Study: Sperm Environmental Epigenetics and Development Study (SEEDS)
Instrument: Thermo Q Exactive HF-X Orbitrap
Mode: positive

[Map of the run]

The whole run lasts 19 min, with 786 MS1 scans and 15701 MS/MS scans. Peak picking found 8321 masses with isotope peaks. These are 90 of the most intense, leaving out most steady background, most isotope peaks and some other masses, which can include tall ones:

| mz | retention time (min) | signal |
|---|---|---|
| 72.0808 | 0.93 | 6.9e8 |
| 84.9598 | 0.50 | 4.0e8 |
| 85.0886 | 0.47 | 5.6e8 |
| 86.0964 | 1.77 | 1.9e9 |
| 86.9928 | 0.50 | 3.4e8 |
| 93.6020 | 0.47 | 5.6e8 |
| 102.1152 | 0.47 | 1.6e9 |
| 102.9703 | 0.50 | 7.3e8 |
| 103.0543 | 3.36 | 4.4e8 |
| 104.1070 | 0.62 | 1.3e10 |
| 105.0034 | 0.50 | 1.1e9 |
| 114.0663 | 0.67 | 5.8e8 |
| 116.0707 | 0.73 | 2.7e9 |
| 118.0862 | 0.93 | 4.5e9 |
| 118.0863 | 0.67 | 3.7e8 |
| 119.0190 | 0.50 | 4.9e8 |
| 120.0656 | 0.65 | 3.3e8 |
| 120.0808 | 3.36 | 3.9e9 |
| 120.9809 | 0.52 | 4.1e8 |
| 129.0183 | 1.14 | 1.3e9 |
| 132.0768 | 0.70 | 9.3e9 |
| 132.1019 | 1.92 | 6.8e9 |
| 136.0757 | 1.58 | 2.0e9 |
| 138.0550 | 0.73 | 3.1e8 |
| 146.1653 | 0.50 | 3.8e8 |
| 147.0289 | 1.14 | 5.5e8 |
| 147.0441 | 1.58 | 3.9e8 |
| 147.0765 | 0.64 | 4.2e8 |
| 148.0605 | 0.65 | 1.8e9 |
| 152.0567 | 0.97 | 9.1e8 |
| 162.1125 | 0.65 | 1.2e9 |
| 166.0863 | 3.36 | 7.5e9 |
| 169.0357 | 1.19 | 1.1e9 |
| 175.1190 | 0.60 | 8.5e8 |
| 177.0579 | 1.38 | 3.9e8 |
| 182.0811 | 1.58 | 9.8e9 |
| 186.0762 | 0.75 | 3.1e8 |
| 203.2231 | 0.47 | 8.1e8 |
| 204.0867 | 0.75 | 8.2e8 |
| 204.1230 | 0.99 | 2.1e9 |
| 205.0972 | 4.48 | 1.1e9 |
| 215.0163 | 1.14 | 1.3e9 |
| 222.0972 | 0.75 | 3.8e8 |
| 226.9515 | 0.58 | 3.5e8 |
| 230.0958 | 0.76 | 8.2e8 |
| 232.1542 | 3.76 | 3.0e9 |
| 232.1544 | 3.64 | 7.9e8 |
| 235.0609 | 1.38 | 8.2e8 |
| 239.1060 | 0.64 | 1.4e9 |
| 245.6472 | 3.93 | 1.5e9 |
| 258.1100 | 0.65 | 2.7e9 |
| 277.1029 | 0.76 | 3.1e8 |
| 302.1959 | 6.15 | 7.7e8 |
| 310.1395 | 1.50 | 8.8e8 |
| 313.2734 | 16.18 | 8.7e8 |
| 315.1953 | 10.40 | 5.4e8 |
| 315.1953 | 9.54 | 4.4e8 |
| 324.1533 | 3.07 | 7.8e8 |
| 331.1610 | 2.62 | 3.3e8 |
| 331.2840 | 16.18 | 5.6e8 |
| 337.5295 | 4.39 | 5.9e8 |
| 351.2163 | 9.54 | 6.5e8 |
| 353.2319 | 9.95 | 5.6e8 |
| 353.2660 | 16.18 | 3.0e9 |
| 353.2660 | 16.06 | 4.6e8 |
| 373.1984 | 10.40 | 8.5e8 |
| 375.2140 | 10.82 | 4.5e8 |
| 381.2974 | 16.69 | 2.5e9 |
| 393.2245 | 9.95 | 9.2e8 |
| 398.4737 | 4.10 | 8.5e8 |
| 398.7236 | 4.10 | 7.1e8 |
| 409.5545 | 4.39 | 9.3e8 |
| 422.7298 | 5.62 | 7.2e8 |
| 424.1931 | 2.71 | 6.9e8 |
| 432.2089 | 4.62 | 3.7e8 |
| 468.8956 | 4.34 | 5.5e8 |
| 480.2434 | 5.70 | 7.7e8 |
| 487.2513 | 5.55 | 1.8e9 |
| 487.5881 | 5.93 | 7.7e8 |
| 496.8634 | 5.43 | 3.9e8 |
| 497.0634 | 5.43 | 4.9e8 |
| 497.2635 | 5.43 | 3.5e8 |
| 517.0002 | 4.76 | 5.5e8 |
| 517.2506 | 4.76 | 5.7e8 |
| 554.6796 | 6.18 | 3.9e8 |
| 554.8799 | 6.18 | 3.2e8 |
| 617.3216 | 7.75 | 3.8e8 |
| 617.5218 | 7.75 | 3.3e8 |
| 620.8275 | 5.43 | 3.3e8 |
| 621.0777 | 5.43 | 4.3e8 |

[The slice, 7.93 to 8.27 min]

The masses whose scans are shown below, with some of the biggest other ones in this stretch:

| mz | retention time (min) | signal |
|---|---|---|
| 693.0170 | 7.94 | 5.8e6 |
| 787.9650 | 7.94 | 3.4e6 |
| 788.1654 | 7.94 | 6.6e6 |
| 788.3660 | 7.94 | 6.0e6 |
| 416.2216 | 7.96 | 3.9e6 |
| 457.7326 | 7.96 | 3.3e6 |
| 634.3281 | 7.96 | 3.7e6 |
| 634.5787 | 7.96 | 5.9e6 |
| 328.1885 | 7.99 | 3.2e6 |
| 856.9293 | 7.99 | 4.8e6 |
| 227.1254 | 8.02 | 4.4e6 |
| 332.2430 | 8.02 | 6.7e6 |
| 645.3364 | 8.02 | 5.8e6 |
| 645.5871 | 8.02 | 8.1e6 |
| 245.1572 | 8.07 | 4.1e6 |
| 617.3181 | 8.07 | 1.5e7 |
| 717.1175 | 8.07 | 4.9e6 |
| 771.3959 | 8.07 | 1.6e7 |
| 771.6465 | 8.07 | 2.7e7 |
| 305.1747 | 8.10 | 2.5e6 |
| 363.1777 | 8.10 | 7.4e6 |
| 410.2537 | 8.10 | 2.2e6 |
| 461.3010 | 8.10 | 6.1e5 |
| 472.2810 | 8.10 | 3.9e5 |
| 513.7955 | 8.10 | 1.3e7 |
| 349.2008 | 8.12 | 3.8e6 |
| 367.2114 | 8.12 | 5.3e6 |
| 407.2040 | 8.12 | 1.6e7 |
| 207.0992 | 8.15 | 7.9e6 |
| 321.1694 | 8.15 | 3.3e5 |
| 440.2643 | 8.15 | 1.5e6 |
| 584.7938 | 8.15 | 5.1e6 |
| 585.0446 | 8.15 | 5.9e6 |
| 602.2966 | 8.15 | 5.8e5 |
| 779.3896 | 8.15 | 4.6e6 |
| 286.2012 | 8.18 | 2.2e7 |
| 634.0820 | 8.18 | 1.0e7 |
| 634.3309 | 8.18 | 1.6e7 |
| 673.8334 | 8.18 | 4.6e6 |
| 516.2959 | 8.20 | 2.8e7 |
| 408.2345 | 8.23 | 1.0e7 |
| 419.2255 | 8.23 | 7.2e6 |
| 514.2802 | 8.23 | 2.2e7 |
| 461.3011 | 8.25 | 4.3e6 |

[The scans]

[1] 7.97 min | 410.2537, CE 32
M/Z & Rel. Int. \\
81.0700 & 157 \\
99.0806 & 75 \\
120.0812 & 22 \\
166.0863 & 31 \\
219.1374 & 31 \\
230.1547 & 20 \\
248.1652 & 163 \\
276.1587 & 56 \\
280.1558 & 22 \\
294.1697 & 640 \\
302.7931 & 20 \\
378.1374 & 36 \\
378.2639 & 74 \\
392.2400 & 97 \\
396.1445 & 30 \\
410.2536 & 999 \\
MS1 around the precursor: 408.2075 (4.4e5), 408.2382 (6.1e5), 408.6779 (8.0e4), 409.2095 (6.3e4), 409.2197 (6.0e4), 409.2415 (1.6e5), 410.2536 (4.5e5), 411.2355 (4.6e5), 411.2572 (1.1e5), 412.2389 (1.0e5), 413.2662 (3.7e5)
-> The ion is C22H36NO6+. (p = 0.99).
Annotated peaks: 410.2536 C22H36NO6+ precursor; 294.1697 C16H24NO4+; 276.1587 C16H22NO3+; 248.1652 C15H22NO2+; 219.1374 C14H19O2+; 166.0863 C9H12NO2+; 99.0806 C6H11O+; 81.0700 C6H9+

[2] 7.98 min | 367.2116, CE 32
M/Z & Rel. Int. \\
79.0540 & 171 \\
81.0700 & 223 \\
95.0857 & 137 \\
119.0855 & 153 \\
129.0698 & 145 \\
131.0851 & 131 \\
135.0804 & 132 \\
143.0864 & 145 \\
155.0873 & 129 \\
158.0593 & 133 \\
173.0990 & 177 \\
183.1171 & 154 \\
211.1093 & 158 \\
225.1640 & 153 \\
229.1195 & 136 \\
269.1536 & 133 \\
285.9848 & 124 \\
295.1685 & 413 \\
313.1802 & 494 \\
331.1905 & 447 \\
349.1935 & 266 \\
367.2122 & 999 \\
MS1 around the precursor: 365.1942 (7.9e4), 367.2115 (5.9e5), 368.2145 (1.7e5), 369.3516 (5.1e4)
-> Tentative composition C20H31O6+. (p = 0.87).
Annotated peaks: 367.2122 C20H31O6+ precursor; 331.1905 C20H27O4+ loss of 2 H2O; 313.1802 C20H25O3+ loss of 3 H2O; 295.1685 C20H23O2+; 269.1536 C18H21O2+; 225.1640 C17H21+; 183.1171 C14H15+; 143.0864 C11H11+; 135.0804 C9H11O+; 131.0851 C10H11+; 129.0698 C10H9+; 119.0855 C9H11+; 95.0857 C7H11+; 81.0700 C6H9+; 79.0540 C6H7+

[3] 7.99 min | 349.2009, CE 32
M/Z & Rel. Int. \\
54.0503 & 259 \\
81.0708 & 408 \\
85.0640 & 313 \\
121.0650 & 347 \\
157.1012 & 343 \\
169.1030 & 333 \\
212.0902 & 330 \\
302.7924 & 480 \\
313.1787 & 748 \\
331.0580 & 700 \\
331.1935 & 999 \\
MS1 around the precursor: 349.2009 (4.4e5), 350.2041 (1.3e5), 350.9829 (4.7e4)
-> The ion is C20H29O5+.

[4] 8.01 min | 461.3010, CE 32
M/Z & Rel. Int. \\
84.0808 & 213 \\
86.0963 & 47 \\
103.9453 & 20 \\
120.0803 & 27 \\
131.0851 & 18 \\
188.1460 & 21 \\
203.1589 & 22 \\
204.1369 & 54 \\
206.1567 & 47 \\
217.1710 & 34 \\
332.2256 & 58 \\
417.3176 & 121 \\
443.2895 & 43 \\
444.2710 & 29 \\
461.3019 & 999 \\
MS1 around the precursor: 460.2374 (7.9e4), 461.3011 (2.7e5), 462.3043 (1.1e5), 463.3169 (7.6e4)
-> Tentative composition C26H41N2O5+. A better scan would help confirm this. (p = 0.81).
Annotated peaks: 461.3019 C26H41N2O5+ precursor; 443.2895 C26H39N2O4+ loss of H2O; 332.2256 C23H28N2+•; 217.1710 C14H21N2+; 131.0851 C10H11+; 120.0803 C8H10N+; 86.0963 C5H12N+; 84.0808 C5H10N+

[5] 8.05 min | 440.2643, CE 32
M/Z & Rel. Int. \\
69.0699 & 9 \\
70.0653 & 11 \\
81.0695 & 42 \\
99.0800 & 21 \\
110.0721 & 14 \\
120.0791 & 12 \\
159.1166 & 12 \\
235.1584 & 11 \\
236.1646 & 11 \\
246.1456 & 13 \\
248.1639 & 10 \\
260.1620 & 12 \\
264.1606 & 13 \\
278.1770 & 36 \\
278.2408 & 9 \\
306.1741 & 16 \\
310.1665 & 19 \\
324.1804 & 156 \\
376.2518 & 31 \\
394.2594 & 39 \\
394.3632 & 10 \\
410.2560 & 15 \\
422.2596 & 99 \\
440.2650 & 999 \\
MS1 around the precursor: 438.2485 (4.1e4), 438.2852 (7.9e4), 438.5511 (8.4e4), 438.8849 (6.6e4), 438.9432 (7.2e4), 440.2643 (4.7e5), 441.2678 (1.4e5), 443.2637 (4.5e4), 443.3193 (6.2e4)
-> Tentative composition C23H38NO7+. (p = 0.63).
Annotated peaks: 440.2650 C23H38NO7+ precursor; 394.2594 C22H36NO5+ loss of CH2O2; 324.1804 C17H26NO5+; 264.1606 C15H22NO3+; 248.1639 C15H22NO2+; 236.1646 C14H22NO2+; 159.1166 C12H15+; 99.0800 C6H11O+; 81.0695 C6H9+; 70.0653 C4H8N+; 69.0699 C5H9+

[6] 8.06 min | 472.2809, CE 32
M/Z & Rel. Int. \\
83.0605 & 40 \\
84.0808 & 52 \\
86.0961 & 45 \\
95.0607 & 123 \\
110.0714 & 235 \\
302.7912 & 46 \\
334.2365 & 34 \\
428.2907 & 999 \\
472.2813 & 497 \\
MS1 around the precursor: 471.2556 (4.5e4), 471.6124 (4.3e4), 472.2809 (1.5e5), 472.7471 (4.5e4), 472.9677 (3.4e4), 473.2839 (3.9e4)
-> Neutral losses: CO2 to 428.2907. Fragments with one fitting formula: 110.0714 C5H8N3+, 95.0607 C5H7N2+, 84.0808 C5H10N+. Ranked ion formulas (unconfirmed): C26H38N3O5+, score 0.45. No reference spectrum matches.

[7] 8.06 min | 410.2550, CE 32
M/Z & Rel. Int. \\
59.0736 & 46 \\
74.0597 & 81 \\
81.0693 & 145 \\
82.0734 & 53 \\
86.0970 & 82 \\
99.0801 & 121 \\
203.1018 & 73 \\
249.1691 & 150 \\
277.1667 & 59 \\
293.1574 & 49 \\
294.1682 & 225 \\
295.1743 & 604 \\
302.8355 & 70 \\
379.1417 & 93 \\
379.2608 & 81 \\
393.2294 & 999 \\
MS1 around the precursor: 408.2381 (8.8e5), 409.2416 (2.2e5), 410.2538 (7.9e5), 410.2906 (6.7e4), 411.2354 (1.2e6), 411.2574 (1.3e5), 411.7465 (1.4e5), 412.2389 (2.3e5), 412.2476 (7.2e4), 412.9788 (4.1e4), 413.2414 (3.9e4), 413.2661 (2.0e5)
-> The ion is C22H36NO6+. A better scan would help confirm this.

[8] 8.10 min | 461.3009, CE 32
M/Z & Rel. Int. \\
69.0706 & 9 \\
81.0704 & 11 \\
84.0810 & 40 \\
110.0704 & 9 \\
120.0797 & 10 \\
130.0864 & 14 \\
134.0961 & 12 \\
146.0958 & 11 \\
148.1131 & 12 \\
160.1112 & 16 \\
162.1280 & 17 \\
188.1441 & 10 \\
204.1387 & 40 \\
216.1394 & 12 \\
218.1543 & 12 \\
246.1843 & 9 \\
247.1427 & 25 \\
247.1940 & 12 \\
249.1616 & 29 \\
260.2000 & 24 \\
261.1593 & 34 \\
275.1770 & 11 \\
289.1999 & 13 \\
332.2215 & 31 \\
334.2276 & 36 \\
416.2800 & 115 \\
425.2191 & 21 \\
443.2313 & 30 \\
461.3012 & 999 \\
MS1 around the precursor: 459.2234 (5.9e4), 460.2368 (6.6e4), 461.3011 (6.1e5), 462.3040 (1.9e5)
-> Tentative composition C26H41N2O5+. (p = 0.82).
Annotated peaks: 461.3012 C26H41N2O5+ precursor; 416.2800 C25H38NO4+ loss of CH3NO; 332.2215 C20H30NO3+; 261.1593 C15H21N2O2+; 247.1940 C16H25NO+•; 218.1543 C14H20NO+; 216.1394 C14H18NO+; 204.1387 C13H18NO+; 188.1441 C13H18N+; 162.1280 C11H16N+; 148.1131 C10H14N+; 146.0958 C10H12N+; 134.0961 C9H12N+; 130.0864 C6H12NO2+; 84.0810 C5H10N+; 81.0704 C6H9+; 69.0706 C5H9+

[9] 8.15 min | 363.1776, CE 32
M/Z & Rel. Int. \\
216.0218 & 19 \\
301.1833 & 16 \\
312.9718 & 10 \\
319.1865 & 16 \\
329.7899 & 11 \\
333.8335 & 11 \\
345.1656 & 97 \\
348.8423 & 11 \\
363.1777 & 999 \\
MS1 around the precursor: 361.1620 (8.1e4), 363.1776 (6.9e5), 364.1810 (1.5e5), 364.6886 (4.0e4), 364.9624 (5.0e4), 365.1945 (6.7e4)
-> The ion is C18H28NaO6+. A better scan would help confirm this.

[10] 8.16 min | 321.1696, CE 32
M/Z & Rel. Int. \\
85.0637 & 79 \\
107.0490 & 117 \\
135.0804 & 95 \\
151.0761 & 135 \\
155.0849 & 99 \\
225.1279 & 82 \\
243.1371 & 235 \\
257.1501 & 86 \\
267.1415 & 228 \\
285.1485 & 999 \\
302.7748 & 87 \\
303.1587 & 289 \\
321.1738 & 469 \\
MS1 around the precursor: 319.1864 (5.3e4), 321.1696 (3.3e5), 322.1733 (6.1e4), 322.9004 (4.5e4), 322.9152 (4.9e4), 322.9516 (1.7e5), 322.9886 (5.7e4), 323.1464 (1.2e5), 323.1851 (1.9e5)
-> Likely formula C18H24O5 ([M+H]+, ion C18H25O5+). (p = 0.70).
Annotated peaks: 303.1587 C18H23O4+ loss of H2O; 285.1485 C18H21O3+ loss of 2 H2O; 225.1279 C16H17O+; 155.0849 C12H11+; 151.0761 C9H11O2+; 135.0804 C9H11O+; 107.0490 C7H7O+

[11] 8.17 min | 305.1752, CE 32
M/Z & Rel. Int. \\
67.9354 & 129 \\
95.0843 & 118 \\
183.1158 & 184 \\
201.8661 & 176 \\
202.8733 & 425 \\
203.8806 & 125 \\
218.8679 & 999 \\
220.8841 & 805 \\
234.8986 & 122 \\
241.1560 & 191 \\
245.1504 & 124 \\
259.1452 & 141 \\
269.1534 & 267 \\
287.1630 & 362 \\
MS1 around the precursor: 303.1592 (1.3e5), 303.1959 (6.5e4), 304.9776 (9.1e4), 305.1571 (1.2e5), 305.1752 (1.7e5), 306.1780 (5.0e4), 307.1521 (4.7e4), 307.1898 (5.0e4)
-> The ion is C18H25O4+. A better scan would help confirm this. The spectrum may be mixed.

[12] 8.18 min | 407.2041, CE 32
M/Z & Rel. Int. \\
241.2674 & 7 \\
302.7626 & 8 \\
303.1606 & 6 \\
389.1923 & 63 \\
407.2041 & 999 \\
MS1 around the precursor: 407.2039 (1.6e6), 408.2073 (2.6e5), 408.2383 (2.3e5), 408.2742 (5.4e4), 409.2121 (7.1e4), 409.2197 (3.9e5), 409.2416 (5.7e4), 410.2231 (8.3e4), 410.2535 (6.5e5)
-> Tentative composition C20H32NaO7+. A better scan would help confirm this. (p = 0.70).
Annotated peaks: 407.2041 C20H32NaO7+ precursor; 389.1923 C20H30NaO6+ loss of H2O

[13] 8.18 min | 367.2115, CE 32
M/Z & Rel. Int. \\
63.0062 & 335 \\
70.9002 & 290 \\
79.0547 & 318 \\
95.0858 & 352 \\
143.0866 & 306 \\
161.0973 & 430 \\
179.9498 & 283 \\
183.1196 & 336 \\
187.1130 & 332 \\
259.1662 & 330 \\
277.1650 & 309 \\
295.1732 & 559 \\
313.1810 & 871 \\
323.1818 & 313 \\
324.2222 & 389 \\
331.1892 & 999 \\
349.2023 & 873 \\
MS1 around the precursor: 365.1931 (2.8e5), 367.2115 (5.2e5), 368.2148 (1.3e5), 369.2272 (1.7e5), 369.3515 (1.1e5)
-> The ion is C20H31O6+.

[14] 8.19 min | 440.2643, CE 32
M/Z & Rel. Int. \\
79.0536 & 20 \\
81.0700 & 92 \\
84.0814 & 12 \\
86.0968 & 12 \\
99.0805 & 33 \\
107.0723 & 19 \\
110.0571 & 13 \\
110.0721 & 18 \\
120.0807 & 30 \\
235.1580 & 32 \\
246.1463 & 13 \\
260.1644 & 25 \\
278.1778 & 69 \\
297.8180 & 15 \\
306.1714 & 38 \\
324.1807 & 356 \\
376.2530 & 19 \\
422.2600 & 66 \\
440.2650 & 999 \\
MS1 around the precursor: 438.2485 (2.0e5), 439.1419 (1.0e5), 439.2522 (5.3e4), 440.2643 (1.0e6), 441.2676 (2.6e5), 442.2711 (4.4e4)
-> Fragments with one fitting formula: 120.0807 C8H10N+, 99.0805 C6H11O+, 81.0700 C6H9+. No confident formula. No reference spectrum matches.

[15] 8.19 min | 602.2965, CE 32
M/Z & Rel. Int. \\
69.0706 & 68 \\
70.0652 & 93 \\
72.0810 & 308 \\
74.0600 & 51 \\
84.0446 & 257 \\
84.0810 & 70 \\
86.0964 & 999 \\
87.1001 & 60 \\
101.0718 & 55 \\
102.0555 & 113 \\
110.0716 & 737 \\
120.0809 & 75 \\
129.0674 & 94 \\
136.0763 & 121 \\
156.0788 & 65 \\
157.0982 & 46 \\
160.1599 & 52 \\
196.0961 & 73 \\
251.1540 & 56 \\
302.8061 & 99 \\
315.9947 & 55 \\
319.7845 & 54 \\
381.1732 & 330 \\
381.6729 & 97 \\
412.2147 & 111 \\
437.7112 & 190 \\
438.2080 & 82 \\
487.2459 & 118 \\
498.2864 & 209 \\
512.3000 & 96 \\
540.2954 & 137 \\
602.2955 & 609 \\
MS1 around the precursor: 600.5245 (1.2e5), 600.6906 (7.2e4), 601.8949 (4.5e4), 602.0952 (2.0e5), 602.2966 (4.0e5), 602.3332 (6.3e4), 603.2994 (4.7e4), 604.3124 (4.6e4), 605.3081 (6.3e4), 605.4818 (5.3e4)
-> Fragments with one fitting formula: 136.0763 C8H10NO+, 120.0809 C8H10N+, 110.0716 C5H8N3+, 102.0555 C4H8NO2+, 86.0964 C5H12N+, 84.0810 C5H10N+, 84.0446 C4H6NO+, 74.0600 C3H8NO+, 72.0810 C4H10N+, 70.0652 C4H8N+. No confident formula. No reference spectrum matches.

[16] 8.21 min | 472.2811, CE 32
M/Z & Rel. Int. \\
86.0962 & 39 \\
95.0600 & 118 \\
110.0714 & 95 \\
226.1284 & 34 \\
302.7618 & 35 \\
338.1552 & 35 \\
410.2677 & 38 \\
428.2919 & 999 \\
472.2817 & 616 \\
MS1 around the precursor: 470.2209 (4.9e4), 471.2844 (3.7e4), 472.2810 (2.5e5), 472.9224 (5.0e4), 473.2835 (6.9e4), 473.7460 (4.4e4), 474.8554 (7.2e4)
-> Neutral losses: CO2 to 428.2919. Fragments with one fitting formula: 110.0714 C5H8N3+, 95.0600 C5H7N2+. No confident formula. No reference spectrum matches.

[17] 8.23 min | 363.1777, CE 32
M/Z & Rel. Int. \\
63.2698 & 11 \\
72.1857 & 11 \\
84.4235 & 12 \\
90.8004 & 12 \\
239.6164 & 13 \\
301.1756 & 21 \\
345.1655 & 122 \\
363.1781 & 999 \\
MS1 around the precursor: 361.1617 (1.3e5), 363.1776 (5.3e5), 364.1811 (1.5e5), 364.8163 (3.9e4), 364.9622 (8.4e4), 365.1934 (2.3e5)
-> The ion is C18H28NaO6+. A better scan would help confirm this.

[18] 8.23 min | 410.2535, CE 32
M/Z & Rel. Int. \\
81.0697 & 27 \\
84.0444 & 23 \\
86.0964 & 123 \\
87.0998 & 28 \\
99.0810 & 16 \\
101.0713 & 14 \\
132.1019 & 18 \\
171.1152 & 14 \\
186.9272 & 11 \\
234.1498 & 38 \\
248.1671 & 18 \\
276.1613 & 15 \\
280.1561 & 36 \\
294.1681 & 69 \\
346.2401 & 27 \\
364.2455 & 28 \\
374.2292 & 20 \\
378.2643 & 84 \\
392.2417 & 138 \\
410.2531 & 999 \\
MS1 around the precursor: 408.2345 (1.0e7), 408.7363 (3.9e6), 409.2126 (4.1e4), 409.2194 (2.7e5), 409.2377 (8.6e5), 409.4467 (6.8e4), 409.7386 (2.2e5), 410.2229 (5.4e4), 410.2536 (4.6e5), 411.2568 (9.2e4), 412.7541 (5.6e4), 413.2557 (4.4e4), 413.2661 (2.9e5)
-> The ion is C22H36NO6+.

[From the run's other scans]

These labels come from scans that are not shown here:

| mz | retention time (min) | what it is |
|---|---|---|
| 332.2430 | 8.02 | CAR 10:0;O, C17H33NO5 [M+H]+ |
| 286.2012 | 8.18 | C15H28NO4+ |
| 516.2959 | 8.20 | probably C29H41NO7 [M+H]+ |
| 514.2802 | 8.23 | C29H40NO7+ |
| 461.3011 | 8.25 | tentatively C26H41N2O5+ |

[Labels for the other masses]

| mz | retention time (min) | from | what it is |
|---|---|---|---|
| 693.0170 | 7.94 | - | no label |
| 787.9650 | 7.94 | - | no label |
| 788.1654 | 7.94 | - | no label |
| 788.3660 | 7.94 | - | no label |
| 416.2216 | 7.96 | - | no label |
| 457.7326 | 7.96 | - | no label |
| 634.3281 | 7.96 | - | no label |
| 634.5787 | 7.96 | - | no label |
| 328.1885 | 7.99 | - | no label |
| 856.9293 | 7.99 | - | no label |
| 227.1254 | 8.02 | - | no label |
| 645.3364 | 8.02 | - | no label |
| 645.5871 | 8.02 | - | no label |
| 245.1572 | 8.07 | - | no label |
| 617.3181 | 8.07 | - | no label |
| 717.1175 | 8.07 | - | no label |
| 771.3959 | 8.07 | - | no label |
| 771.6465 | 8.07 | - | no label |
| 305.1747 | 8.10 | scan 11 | probably C18H25O4+ (the spectrum may be mixed) |
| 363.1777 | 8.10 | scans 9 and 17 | probably C18H28NaO6+ |
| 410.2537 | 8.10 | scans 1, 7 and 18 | C22H36NO6+ |
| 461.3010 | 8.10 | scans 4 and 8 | tentatively C26H41N2O5+ |
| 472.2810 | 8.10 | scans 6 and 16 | no label |
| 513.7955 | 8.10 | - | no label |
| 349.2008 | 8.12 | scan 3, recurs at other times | probably C20H29O5+ (perhaps background, or a peak's tail) |
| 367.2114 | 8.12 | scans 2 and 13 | tentatively C20H31O6+ |
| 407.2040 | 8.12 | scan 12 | tentatively C20H32NaO7+ |
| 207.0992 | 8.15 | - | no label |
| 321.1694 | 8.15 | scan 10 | probably C18H24O5 [M+H]+ |
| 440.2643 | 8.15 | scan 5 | tentatively C23H38NO7+ |
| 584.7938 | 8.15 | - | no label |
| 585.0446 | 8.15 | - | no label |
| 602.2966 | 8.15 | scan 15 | no label |
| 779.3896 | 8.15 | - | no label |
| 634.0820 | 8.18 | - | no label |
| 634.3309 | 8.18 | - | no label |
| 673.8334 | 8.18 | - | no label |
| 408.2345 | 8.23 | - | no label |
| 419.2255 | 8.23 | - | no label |